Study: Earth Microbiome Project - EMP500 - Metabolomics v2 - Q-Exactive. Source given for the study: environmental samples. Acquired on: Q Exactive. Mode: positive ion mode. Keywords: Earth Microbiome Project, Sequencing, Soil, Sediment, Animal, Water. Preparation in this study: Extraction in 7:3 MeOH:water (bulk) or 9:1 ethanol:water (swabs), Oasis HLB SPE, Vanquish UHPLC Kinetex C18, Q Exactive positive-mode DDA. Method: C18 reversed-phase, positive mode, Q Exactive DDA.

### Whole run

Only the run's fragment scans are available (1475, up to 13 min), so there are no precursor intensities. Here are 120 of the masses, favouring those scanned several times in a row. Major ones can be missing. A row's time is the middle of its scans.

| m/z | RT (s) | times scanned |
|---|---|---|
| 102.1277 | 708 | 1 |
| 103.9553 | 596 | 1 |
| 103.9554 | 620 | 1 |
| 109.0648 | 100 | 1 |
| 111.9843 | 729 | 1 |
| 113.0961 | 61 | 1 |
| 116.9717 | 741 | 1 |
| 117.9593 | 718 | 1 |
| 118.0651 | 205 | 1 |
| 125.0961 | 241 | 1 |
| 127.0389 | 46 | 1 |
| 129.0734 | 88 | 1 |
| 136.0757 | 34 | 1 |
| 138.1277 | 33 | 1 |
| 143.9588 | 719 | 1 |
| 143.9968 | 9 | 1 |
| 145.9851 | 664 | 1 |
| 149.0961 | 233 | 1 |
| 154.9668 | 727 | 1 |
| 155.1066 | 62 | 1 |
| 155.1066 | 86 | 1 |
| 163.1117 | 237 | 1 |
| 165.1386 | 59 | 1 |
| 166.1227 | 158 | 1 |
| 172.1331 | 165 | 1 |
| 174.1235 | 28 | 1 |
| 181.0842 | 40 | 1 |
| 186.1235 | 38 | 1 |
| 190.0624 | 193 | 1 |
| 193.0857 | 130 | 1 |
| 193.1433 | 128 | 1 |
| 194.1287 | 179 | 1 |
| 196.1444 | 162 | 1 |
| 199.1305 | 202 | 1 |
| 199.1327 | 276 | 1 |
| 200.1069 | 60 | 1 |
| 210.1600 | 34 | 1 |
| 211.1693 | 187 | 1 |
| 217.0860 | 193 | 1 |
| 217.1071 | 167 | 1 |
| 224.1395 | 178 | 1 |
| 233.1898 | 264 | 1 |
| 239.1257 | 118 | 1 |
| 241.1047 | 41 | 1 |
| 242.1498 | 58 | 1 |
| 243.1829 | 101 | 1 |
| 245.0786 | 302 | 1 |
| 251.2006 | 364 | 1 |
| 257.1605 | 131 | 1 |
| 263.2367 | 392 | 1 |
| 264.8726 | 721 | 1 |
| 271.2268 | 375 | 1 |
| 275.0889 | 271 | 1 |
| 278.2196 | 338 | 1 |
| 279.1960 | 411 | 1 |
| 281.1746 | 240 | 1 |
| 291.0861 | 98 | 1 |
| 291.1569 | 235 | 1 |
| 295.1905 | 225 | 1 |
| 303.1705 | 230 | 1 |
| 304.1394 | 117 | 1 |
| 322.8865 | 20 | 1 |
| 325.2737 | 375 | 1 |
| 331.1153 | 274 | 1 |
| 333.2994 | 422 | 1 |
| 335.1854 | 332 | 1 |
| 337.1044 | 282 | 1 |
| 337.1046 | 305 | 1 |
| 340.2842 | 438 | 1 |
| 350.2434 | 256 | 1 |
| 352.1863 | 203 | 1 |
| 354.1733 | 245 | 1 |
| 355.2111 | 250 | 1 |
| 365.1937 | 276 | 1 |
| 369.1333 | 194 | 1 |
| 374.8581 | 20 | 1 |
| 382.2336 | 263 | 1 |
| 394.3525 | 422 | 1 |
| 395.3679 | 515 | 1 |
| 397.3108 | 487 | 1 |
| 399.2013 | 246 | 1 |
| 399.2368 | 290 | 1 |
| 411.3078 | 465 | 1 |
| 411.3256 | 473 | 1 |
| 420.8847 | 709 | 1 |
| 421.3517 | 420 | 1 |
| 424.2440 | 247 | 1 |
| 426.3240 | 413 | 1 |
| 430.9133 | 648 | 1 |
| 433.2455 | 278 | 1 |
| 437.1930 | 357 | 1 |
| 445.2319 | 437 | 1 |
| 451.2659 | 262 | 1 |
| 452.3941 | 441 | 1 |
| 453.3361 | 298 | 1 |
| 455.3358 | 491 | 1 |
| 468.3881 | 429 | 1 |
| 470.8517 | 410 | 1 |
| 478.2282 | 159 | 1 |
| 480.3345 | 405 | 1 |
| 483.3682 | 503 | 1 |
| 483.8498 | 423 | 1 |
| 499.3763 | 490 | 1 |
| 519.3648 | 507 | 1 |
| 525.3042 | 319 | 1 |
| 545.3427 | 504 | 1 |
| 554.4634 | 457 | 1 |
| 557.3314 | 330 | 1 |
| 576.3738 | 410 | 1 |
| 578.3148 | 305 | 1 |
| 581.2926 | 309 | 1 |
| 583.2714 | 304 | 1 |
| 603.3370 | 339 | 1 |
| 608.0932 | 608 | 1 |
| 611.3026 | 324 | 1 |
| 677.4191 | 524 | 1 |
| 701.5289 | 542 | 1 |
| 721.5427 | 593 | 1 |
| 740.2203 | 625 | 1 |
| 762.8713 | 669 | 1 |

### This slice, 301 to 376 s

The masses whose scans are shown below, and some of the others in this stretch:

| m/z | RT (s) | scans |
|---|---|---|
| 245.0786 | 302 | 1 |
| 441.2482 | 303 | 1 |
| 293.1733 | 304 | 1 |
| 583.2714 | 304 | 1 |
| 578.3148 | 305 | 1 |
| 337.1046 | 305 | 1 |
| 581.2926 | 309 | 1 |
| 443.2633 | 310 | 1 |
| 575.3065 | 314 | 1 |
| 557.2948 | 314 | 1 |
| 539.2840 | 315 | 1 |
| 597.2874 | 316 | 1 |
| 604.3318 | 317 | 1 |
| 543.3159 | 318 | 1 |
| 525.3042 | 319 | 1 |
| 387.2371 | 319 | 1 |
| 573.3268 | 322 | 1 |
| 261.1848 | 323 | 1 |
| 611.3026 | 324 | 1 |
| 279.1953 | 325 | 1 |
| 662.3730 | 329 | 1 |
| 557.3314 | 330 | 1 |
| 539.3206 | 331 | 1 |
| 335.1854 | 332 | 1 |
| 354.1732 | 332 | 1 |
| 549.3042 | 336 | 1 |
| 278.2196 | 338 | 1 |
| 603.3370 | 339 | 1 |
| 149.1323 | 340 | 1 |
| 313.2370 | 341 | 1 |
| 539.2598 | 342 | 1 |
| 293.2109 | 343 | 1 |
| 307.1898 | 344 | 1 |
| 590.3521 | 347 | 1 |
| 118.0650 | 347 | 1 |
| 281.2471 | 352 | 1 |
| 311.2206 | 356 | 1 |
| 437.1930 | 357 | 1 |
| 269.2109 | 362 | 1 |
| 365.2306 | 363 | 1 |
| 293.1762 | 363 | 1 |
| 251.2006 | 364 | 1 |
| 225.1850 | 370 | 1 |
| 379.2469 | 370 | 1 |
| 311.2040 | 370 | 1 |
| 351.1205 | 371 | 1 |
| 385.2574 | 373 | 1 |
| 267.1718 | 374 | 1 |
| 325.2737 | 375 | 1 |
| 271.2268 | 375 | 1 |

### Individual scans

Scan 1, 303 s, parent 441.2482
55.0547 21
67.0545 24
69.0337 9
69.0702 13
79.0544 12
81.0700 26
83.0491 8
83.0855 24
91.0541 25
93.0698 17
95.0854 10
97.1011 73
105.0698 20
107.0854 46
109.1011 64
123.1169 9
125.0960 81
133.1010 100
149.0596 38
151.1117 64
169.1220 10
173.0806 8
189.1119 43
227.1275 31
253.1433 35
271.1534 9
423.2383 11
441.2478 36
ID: Best ion formula, uncertain: C23H37O8+.
Assigned peaks: 441.2478: C23H37O8+ precursor; 423.2383: C23H35O7+; 271.1534: C14H23O5+; 253.1433: C14H21O4+; 227.1275: C12H19O4+; 189.1119: C9H17O4+; 173.0806: C8H13O4+; 169.1220: C10H17O2+; 151.1117: C10H15O+; 149.0596: C9H9O2+; 133.1010: C10H13+; 125.0960: C8H13O+; 123.1169: C9H15+; 109.1011: C8H13+; 107.0854: C8H11+; 105.0698: C8H9+; 97.1011: C7H13+; 95.0854: C7H11+; 93.0698: C7H9+; 91.0541: C7H7+; 83.0855: C6H11+; 83.0491: C5H7O+; 81.0700: C6H9+; 79.0544: C6H7+; 69.0702: C5H9+; 69.0337: C4H5O+; 67.0545: C5H7+; 55.0547: C4H7+

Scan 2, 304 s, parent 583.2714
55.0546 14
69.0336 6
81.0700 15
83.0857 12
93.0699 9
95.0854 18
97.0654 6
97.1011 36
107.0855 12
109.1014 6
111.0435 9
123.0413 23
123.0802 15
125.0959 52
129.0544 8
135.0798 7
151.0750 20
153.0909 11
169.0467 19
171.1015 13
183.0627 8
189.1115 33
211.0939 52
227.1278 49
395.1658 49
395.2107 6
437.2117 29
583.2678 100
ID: Low-mass fragments fit 171.1015 C9H15O3+, 129.0544 C6H9O3+, 125.0959 C8H13O+, 123.0802 C8H11O+, 111.0435 C6H7O2+, 109.1014 C8H13+, 107.0855 C8H11+, 97.1011 C7H13+, 95.0854 C7H11+, 93.0699 C7H9+, 83.0857 C6H11+, 81.0700 C6H9+, 69.0336 C4H5O+, 55.0546 C4H7+.

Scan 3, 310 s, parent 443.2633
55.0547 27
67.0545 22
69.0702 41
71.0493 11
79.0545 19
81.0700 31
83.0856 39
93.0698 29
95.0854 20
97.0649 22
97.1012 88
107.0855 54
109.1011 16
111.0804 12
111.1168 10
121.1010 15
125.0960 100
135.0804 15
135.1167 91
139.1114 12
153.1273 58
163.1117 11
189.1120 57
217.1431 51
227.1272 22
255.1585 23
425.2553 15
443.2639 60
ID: Ion formula C23H39O8+; adduct and structure open.
Assigned peaks: 443.2639: C23H39O8+ precursor; 255.1585: C14H23O4+; 227.1272: C12H19O4+; 217.1431: C11H21O4+; 189.1120: C9H17O4+; 163.1117: C11H15O+; 153.1273: C10H17O+; 139.1114: C9H15O+; 135.1167: C10H15+; 135.0804: C9H11O+; 125.0960: C8H13O+; 121.1010: C9H13+; 111.1168: C8H15+; 111.0804: C7H11O+; 109.1011: C8H13+; 107.0855: C8H11+; 97.1012: C7H13+; 97.0649: C6H9O+; 95.0854: C7H11+; 93.0698: C7H9+; 83.0856: C6H11+; 81.0700: C6H9+; 79.0545: C6H7+; 71.0493: C4H7O+; 69.0702: C5H9+; 67.0545: C5H7+; 55.0547: C4H7+

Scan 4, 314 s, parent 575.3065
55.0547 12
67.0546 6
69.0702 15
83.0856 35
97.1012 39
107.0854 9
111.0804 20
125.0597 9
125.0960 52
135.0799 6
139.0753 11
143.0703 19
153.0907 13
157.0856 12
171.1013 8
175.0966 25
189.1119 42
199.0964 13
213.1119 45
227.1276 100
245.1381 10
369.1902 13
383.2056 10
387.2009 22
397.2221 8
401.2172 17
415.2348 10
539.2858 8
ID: Ion formula C28H47O12+; adduct and structure open. Likely class: Glycerolipids.
Assigned peaks: 539.2858: C28H43O10+; 401.2172: C20H33O8+; 397.2221: C21H33O7+; 387.2009: C19H31O8+; 383.2056: C20H31O7+; 369.1902: C19H29O7+; 245.1381: C12H21O5+; 227.1276: C12H19O4+; 213.1119: C11H17O4+; 199.0964: C10H15O4+; 189.1119: C9H17O4+; 175.0966: C8H15O4+; 171.1013: C9H15O3+; 157.0856: C8H13O3+; 153.0907: C9H13O2+; 143.0703: C7H11O3+; 139.0753: C8H11O2+; 135.0799: C9H11O+; 125.0960: C8H13O+; 125.0597: C7H9O2+; 111.0804: C7H11O+; 107.0854: C8H11+; 97.1012: C7H13+; 83.0856: C6H11+; 69.0702: C5H9+; 67.0546: C5H7+; 55.0547: C4H7+

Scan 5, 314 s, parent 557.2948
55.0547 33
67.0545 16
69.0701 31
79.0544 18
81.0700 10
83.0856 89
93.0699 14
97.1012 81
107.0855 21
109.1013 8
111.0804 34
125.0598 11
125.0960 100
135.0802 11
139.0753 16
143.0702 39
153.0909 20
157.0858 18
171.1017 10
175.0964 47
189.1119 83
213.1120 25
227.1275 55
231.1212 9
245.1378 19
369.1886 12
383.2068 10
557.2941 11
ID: Ion formula C28H45O11+; adduct and structure open.
Assigned peaks: 557.2941: C28H45O11+ precursor; 383.2068: C20H31O7+; 245.1378: C12H21O5+; 227.1275: C12H19O4+; 213.1120: C11H17O4+; 189.1119: C9H17O4+; 175.0964: C8H15O4+; 171.1017: C9H15O3+; 157.0858: C8H13O3+; 153.0909: C9H13O2+; 143.0702: C7H11O3+; 139.0753: C8H11O2+; 135.0802: C9H11O+; 125.0960: C8H13O+; 125.0598: C7H9O2+; 111.0804: C7H11O+; 109.1013: C8H13+; 107.0855: C8H11+; 97.1012: C7H13+; 93.0699: C7H9+; 83.0856: C6H11+; 81.0700: C6H9+; 79.0544: C6H7+; 69.0701: C5H9+; 67.0545: C5H7+; 55.0547: C4H7+

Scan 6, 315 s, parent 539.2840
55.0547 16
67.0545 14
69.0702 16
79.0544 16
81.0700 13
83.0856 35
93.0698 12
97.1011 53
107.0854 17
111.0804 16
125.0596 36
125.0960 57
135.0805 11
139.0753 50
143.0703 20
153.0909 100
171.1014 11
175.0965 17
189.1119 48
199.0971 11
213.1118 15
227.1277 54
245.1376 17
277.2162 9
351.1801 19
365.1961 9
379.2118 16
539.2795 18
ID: Ion formula C28H43O10+; adduct and structure open.
Assigned peaks: 539.2795: C28H43O10+ precursor; 379.2118: C21H31O6+; 365.1961: C20H29O6+; 351.1801: C19H27O6+; 277.2162: C18H29O2+; 245.1376: C12H21O5+; 227.1277: C12H19O4+; 213.1118: C11H17O4+; 199.0971: C10H15O4+; 189.1119: C9H17O4+; 175.0965: C8H15O4+; 171.1014: C9H15O3+; 153.0909: C9H13O2+; 143.0703: C7H11O3+; 139.0753: C8H11O2+; 135.0805: C9H11O+; 125.0960: C8H13O+; 125.0596: C7H9O2+; 111.0804: C7H11O+; 107.0854: C8H11+; 97.1011: C7H13+; 93.0698: C7H9+; 83.0856: C6H11+; 81.0700: C6H9+; 79.0544: C6H7+; 69.0702: C5H9+; 67.0545: C5H7+; 55.0547: C4H7+

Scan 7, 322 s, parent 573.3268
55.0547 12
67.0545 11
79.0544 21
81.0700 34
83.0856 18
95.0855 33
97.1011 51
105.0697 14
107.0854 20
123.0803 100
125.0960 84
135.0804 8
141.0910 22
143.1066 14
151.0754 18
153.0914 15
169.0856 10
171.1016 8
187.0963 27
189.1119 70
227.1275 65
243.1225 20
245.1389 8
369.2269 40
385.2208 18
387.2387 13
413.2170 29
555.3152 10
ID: Level 4: C29H49O11+.
Assigned peaks: 555.3152: C29H47O10+; 413.2170: C21H33O8+; 387.2387: C20H35O7+; 385.2208: C20H33O7+; 369.2269: C20H33O6+; 245.1389: C12H21O5+; 243.1225: C12H19O5+; 227.1275: C12H19O4+; 189.1119: C9H17O4+; 187.0963: C9H15O4+; 171.1016: C9H15O3+; 169.0856: C9H13O3+; 153.0914: C9H13O2+; 151.0754: C9H11O2+; 143.1066: C8H15O2+; 141.0910: C8H13O2+; 135.0804: C9H11O+; 125.0960: C8H13O+; 123.0803: C8H11O+; 107.0854: C8H11+; 105.0697: C8H9+; 97.1011: C7H13+; 95.0855: C7H11+; 83.0856: C6H11+; 81.0700: C6H9+; 79.0544: C6H7+; 67.0545: C5H7+; 55.0547: C4H7+

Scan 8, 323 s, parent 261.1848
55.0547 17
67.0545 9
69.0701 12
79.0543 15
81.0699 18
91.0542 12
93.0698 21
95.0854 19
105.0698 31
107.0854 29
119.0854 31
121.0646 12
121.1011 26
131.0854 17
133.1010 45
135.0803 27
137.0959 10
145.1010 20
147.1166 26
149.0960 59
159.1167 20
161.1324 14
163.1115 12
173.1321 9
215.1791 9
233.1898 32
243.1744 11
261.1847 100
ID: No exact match. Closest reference: FA 18:4;O ([M+H-H2O]+ 275.2006), shifted by -14.0157 (-CH2). Ion formula C17H25O2+. The formula is firmer than the structure.
Assigned peaks: 261.1847: C17H25O2+ precursor; 243.1744: C17H23O+; 215.1791: C16H23+; 173.1321: C13H17+; 163.1115: C11H15O+; 161.1324: C12H17+; 159.1167: C12H15+; 149.0960: C10H13O+; 147.1166: C11H15+; 145.1010: C11H13+; 137.0959: C9H13O+; 135.0803: C9H11O+; 133.1010: C10H13+; 131.0854: C10H11+; 121.1011: C9H13+; 121.0646: C8H9O+; 119.0854: C9H11+; 107.0854: C8H11+; 105.0698: C8H9+; 95.0854: C7H11+; 93.0698: C7H9+; 91.0542: C7H7+; 81.0699: C6H9+; 79.0543: C6H7+; 69.0701: C5H9+; 67.0545: C5H7+; 55.0547: C4H7+

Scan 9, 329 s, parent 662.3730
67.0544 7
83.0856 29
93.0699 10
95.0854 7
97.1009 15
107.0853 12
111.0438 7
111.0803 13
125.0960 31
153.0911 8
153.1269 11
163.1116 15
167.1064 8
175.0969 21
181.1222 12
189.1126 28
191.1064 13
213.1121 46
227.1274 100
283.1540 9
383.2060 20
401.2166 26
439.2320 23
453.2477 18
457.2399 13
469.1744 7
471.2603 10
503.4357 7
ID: Best ion formula, uncertain: C32H56NO13+.
Assigned peaks: 453.2477: C24H37O8+; 439.2320: C23H35O8+; 401.2166: C20H33O8+; 383.2060: C20H31O7+; 283.1540: C15H23O5+; 227.1274: C12H19O4+; 213.1121: C11H17O4+; 191.1064: C12H15O2+; 189.1126: C9H17O4+; 181.1222: C11H17O2+; 175.0969: C8H15O4+; 167.1064: C10H15O2+; 163.1116: C11H15O+; 153.1269: C10H17O+; 153.0911: C9H13O2+; 125.0960: C8H13O+; 111.0803: C7H11O+; 111.0438: C6H7O2+; 107.0853: C8H11+; 97.1009: C7H13+; 95.0854: C7H11+; 93.0699: C7H9+; 83.0856: C6H11+; 67.0544: C5H7+

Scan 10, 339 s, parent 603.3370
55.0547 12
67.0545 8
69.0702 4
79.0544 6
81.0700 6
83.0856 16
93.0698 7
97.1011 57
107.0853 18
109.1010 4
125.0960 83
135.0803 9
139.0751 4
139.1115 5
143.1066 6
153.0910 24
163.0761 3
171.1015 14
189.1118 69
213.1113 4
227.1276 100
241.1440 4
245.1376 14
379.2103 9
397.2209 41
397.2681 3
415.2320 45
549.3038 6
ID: Ion formula C30H51O12+; adduct and structure open.
Assigned peaks: 549.3038: C30H45O9+; 415.2320: C21H35O8+; 397.2209: C21H33O7+; 379.2103: C21H31O6+; 245.1376: C12H21O5+; 227.1276: C12H19O4+; 213.1113: C11H17O4+; 189.1118: C9H17O4+; 171.1015: C9H15O3+; 153.0910: C9H13O2+; 143.1066: C8H15O2+; 139.1115: C9H15O+; 135.0803: C9H11O+; 125.0960: C8H13O+; 109.1010: C8H13+; 107.0853: C8H11+; 97.1011: C7H13+; 93.0698: C7H9+; 83.0856: C6H11+; 81.0700: C6H9+; 79.0544: C6H7+; 67.0545: C5H7+; 55.0547: C4H7+

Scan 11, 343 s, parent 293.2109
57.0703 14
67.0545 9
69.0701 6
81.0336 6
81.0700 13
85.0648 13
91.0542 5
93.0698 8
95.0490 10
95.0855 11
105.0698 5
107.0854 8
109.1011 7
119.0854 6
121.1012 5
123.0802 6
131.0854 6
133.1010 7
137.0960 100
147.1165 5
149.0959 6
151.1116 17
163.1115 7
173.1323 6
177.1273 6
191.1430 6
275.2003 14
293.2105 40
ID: Ion formula C18H29O3+; adduct and structure open.
Assigned peaks: 293.2105: C18H29O3+ precursor; 275.2003: C18H27O2+; 191.1430: C13H19O+; 177.1273: C12H17O+; 173.1323: C13H17+; 163.1115: C11H15O+; 151.1116: C10H15O+; 149.0959: C10H13O+; 147.1165: C11H15+; 137.0960: C9H13O+; 133.1010: C10H13+; 131.0854: C10H11+; 123.0802: C8H11O+; 121.1012: C9H13+; 119.0854: C9H11+; 109.1011: C8H13+; 107.0854: C8H11+; 105.0698: C8H9+; 95.0855: C7H11+; 95.0490: C6H7O+; 93.0698: C7H9+; 91.0542: C7H7+; 85.0648: C5H9O+; 81.0700: C6H9+; 81.0336: C5H5O+; 69.0701: C5H9+; 67.0545: C5H7+; 57.0703: C4H9+

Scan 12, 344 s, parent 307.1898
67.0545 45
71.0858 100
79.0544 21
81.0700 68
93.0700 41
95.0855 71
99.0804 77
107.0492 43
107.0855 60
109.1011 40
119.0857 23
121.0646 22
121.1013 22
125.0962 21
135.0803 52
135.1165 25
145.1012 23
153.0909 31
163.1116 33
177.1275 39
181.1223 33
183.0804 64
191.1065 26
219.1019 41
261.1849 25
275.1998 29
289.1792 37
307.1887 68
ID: Best ion formula, uncertain: C18H27O4+.
Assigned peaks: 307.1887: C18H27O4+ precursor; 289.1792: C18H25O3+; 261.1849: C17H25O2+; 219.1019: C13H15O3+; 191.1065: C12H15O2+; 181.1223: C11H17O2+; 177.1275: C12H17O+; 163.1116: C11H15O+; 153.0909: C9H13O2+; 145.1012: C11H13+; 135.1165: C10H15+; 135.0803: C9H11O+; 125.0962: C8H13O+; 121.1013: C9H13+; 121.0646: C8H9O+; 119.0857: C9H11+; 109.1011: C8H13+; 107.0855: C8H11+; 107.0492: C7H7O+; 99.0804: C6H11O+; 95.0855: C7H11+; 93.0700: C7H9+; 81.0700: C6H9+; 79.0544: C6H7+; 71.0858: C5H11+; 67.0545: C5H7+

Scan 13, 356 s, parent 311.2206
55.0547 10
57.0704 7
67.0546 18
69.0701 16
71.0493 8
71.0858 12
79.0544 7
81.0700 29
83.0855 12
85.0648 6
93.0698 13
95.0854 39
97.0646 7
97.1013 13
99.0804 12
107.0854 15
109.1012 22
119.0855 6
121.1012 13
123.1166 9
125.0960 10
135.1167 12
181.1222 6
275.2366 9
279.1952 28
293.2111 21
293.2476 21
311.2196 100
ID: Level 4: C18H31O4+.
Assigned peaks: 311.2196: C18H31O4+ precursor; 293.2111: C18H29O3+; 279.1952: C17H27O3+; 181.1222: C11H17O2+; 135.1167: C10H15+; 125.0960: C8H13O+; 123.1166: C9H15+; 121.1012: C9H13+; 119.0855: C9H11+; 109.1012: C8H13+; 107.0854: C8H11+; 99.0804: C6H11O+; 97.1013: C7H13+; 97.0646: C6H9O+; 95.0854: C7H11+; 93.0698: C7H9+; 85.0648: C5H9O+; 83.0855: C6H11+; 81.0700: C6H9+; 79.0544: C6H7+; 71.0858: C5H11+; 71.0493: C4H7O+; 69.0701: C5H9+; 67.0546: C5H7+; 57.0704: C4H9+; 55.0547: C4H7+

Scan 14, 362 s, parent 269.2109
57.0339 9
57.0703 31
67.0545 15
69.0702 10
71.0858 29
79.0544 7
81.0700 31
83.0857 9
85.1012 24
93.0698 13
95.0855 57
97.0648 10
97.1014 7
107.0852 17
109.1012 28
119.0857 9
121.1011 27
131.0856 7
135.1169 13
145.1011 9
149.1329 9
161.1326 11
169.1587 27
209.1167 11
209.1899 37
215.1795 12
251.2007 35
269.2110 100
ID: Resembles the [M+H]+ spectrum of FA 18:2;O (m/z 297.2424); the precursor differs by -C2H4. Formula C16H28O3, [M+H]+. The scaffold is a hypothesis.
Assigned peaks: 269.2110: C16H29O3+ precursor; 251.2007: C16H27O2+; 215.1795: C16H23+; 149.1329: C11H17+; 145.1011: C11H13+; 135.1169: C10H15+; 131.0856: C10H11+; 121.1011: C9H13+; 119.0857: C9H11+; 109.1012: C8H13+; 107.0852: C8H11+; 97.1014: C7H13+; 97.0648: C6H9O+; 95.0855: C7H11+; 93.0698: C7H9+; 85.1012: C6H13+; 83.0857: C6H11+; 81.0700: C6H9+; 79.0544: C6H7+; 71.0858: C5H11+; 69.0702: C5H9+; 67.0545: C5H7+; 57.0703: C4H9+; 57.0339: C3H5O+

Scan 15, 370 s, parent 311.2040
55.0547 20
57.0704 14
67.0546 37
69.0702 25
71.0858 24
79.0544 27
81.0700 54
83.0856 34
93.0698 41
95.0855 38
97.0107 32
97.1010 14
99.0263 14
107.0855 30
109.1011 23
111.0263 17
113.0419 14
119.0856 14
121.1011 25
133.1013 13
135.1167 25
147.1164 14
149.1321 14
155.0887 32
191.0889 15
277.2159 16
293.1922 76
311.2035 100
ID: Best ion formula, uncertain: C18H31O2S+.
Assigned peaks: 311.2035: C18H31O2S+ precursor; 277.2159: C18H29O2+; 155.0887: C9H15S+; 149.1321: C11H17+; 147.1164: C11H15+; 135.1167: C10H15+; 133.1013: C10H13+; 121.1011: C9H13+; 119.0856: C9H11+; 113.0419: C6H9S+; 111.0263: C6H7S+; 109.1011: C8H13+; 107.0855: C8H11+; 99.0263: C5H7S+; 97.1010: C7H13+; 97.0107: C5H5S+; 95.0855: C7H11+; 93.0698: C7H9+; 83.0856: C6H11+; 81.0700: C6H9+; 79.0544: C6H7+; 71.0858: C5H11+; 69.0702: C5H9+; 67.0546: C5H7+; 57.0704: C4H9+; 55.0547: C4H7+

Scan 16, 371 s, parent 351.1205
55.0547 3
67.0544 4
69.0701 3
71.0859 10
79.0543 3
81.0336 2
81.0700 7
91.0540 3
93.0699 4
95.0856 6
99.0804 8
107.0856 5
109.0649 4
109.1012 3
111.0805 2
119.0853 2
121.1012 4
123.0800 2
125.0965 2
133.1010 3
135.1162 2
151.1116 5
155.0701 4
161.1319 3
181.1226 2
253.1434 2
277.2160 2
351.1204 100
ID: Ion C19H20NaO5+, likely [M+Na]+ of C19H20O5; structure open. Another ion of the same compound would help confirm this.
Assigned peaks: 351.1204: C19H20NaO5+ precursor; 181.1226: C11H17O2+; 161.1319: C12H17+; 155.0701: C8H11O3+; 151.1116: C10H15O+; 135.1162: C10H15+; 133.1010: C10H13+; 125.0965: C8H13O+; 123.0800: C8H11O+; 121.1012: C9H13+; 119.0853: C9H11+; 111.0805: C7H11O+; 109.1012: C8H13+; 109.0649: C7H9O+; 107.0856: C8H11+; 99.0804: C6H11O+; 95.0856: C7H11+; 93.0699: C7H9+; 91.0540: C7H7+; 81.0700: C6H9+; 81.0336: C5H5O+; 79.0543: C6H7+; 71.0859: C5H11+; 69.0701: C5H9+; 67.0544: C5H7+; 55.0547: C4H7+

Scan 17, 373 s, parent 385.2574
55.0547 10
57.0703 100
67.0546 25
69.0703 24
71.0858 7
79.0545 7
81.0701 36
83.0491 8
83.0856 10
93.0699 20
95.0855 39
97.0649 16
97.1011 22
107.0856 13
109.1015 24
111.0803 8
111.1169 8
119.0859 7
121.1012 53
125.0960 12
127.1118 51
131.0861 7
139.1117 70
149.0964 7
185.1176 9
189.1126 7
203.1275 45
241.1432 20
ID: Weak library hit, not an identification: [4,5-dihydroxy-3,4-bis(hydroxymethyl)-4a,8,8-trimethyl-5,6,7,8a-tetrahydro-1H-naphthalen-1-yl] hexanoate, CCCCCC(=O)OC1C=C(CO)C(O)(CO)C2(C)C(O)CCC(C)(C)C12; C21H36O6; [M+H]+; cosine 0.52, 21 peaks. Candidate ion formulas, none certain: C21H37O6+, score 0.52. The first would be C21H36O6 as [M+H]+. Under C21H37O6+: fragment formulas: 241.1432 C13H21O4+, 203.1275 C10H19O4+, 189.1126 C9H17O4+, 185.1176 C10H17O3+, 149.0964 C10H13O+, 139.1117 C9H15O+, 131.0861 C10H11+, 127.1118 C8H15O+, 125.0960 C8H13O+, 121.1012 C9H13+, 119.0859 C9H11+, 111.1169 C8H15+, 111.0803 C7H11O+, 109.1015 C8H13+, 107.0856 C8H11+, 97.1011 C7H13+, 97.0649 C6H9O+, 95.0855 C7H11+, 93.0699 C7H9+, 83.0856 C6H11+, 83.0491 C5H7O+, 81.0701 C6H9+, 79.0545 C6H7+, 71.0858 C5H11+, 69.0703 C5H9+, 67.0546 C5H7+, 57.0703 C4H9+, 55.0547 C4H7+.

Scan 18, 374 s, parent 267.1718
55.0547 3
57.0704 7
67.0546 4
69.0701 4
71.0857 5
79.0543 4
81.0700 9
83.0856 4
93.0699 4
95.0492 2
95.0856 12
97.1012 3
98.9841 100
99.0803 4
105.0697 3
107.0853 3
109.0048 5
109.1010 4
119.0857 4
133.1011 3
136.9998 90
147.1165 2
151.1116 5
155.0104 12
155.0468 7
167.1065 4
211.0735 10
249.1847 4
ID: Tentatively Tributyl phosphate, CCCCOP(=O)(OCCCC)OCCCC (C12H27O4P, [M+H]+).
Assigned peaks: 155.0468: C4H12O4P+; 151.1116: C10H15O+; 109.1010: C8H13+; 109.0048: C2H6O3P+; 99.0803: C6H11O+; 98.9841: H4O4P+; 95.0856: C7H11+; 83.0856: C6H11+; 81.0700: C6H9+; 71.0857: C5H11+; 69.0701: C5H9+; 57.0704: C4H9+
Candidates for C12H27O4P [M+H]+, with the chance of each: 0.54 Tributyl phosphate, CCCCOP(=O)(OCCCC)OCCCC; 0.05 Triisobutyl phosphate, CC(C)COP(=O)(OCC(C)C)OCC(C)C; 0.41 none of these

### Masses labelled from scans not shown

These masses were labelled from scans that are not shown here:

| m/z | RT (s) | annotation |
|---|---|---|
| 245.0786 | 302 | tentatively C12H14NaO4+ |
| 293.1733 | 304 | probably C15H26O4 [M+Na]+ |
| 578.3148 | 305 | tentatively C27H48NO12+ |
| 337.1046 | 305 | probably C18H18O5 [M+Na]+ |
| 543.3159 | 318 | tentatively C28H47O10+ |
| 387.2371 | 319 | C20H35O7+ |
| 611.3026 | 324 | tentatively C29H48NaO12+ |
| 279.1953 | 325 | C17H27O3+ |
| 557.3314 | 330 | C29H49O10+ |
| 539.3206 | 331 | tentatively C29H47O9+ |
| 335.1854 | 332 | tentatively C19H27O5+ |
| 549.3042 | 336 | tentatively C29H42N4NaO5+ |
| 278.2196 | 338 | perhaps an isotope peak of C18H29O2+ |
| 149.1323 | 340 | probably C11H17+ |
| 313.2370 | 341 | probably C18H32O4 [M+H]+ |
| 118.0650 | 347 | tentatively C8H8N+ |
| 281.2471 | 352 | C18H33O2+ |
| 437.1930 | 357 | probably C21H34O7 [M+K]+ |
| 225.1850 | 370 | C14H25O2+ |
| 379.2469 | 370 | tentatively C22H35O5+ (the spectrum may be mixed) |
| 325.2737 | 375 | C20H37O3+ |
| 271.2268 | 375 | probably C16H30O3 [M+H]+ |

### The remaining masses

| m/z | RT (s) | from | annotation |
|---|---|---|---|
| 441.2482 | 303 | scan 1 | tentatively C23H37O8+ |
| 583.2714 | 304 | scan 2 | unassigned |
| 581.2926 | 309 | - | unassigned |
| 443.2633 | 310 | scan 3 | C23H39O8+ |
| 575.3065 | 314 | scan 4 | C28H47O12+ |
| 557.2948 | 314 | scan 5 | C28H45O11+ |
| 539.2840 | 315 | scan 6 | C28H43O10+ |
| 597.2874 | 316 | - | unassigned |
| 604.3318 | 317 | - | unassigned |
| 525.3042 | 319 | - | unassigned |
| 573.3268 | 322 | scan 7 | C29H49O11+ |
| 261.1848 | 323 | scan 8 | C17H25O2+ |
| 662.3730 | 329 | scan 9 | tentatively C32H56NO13+ |
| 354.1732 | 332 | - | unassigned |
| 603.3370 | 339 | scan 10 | C30H51O12+ |
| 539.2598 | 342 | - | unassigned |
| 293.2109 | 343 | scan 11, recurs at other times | C18H29O3+ (perhaps background, or a peak's tail) |
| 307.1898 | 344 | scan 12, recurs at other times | tentatively C18H27O4+ (perhaps background, or a peak's tail) |
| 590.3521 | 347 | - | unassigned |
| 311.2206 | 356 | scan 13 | C18H31O4+ |
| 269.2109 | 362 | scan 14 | probably C16H28O3 [M+H]+ |
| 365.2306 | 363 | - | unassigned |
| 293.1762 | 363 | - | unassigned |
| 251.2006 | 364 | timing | probably [M+H-H2O]+ of the molecule that gives 269.2109 (C16H28O3) |
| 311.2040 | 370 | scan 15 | tentatively C18H31O2S+ |
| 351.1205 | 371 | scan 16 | probably C19H20O5 [M+Na]+ |
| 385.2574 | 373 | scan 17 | unassigned |
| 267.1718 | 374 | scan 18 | tentatively Tributyl phosphate, C12H27O4P [M+H]+, usually a lab contaminant |

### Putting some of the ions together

- At 362 s, 2 masses probably come from one molecule, C16H28O3: 269.2109 [M+H]+ and 251.2006 [M+H-H2O]+.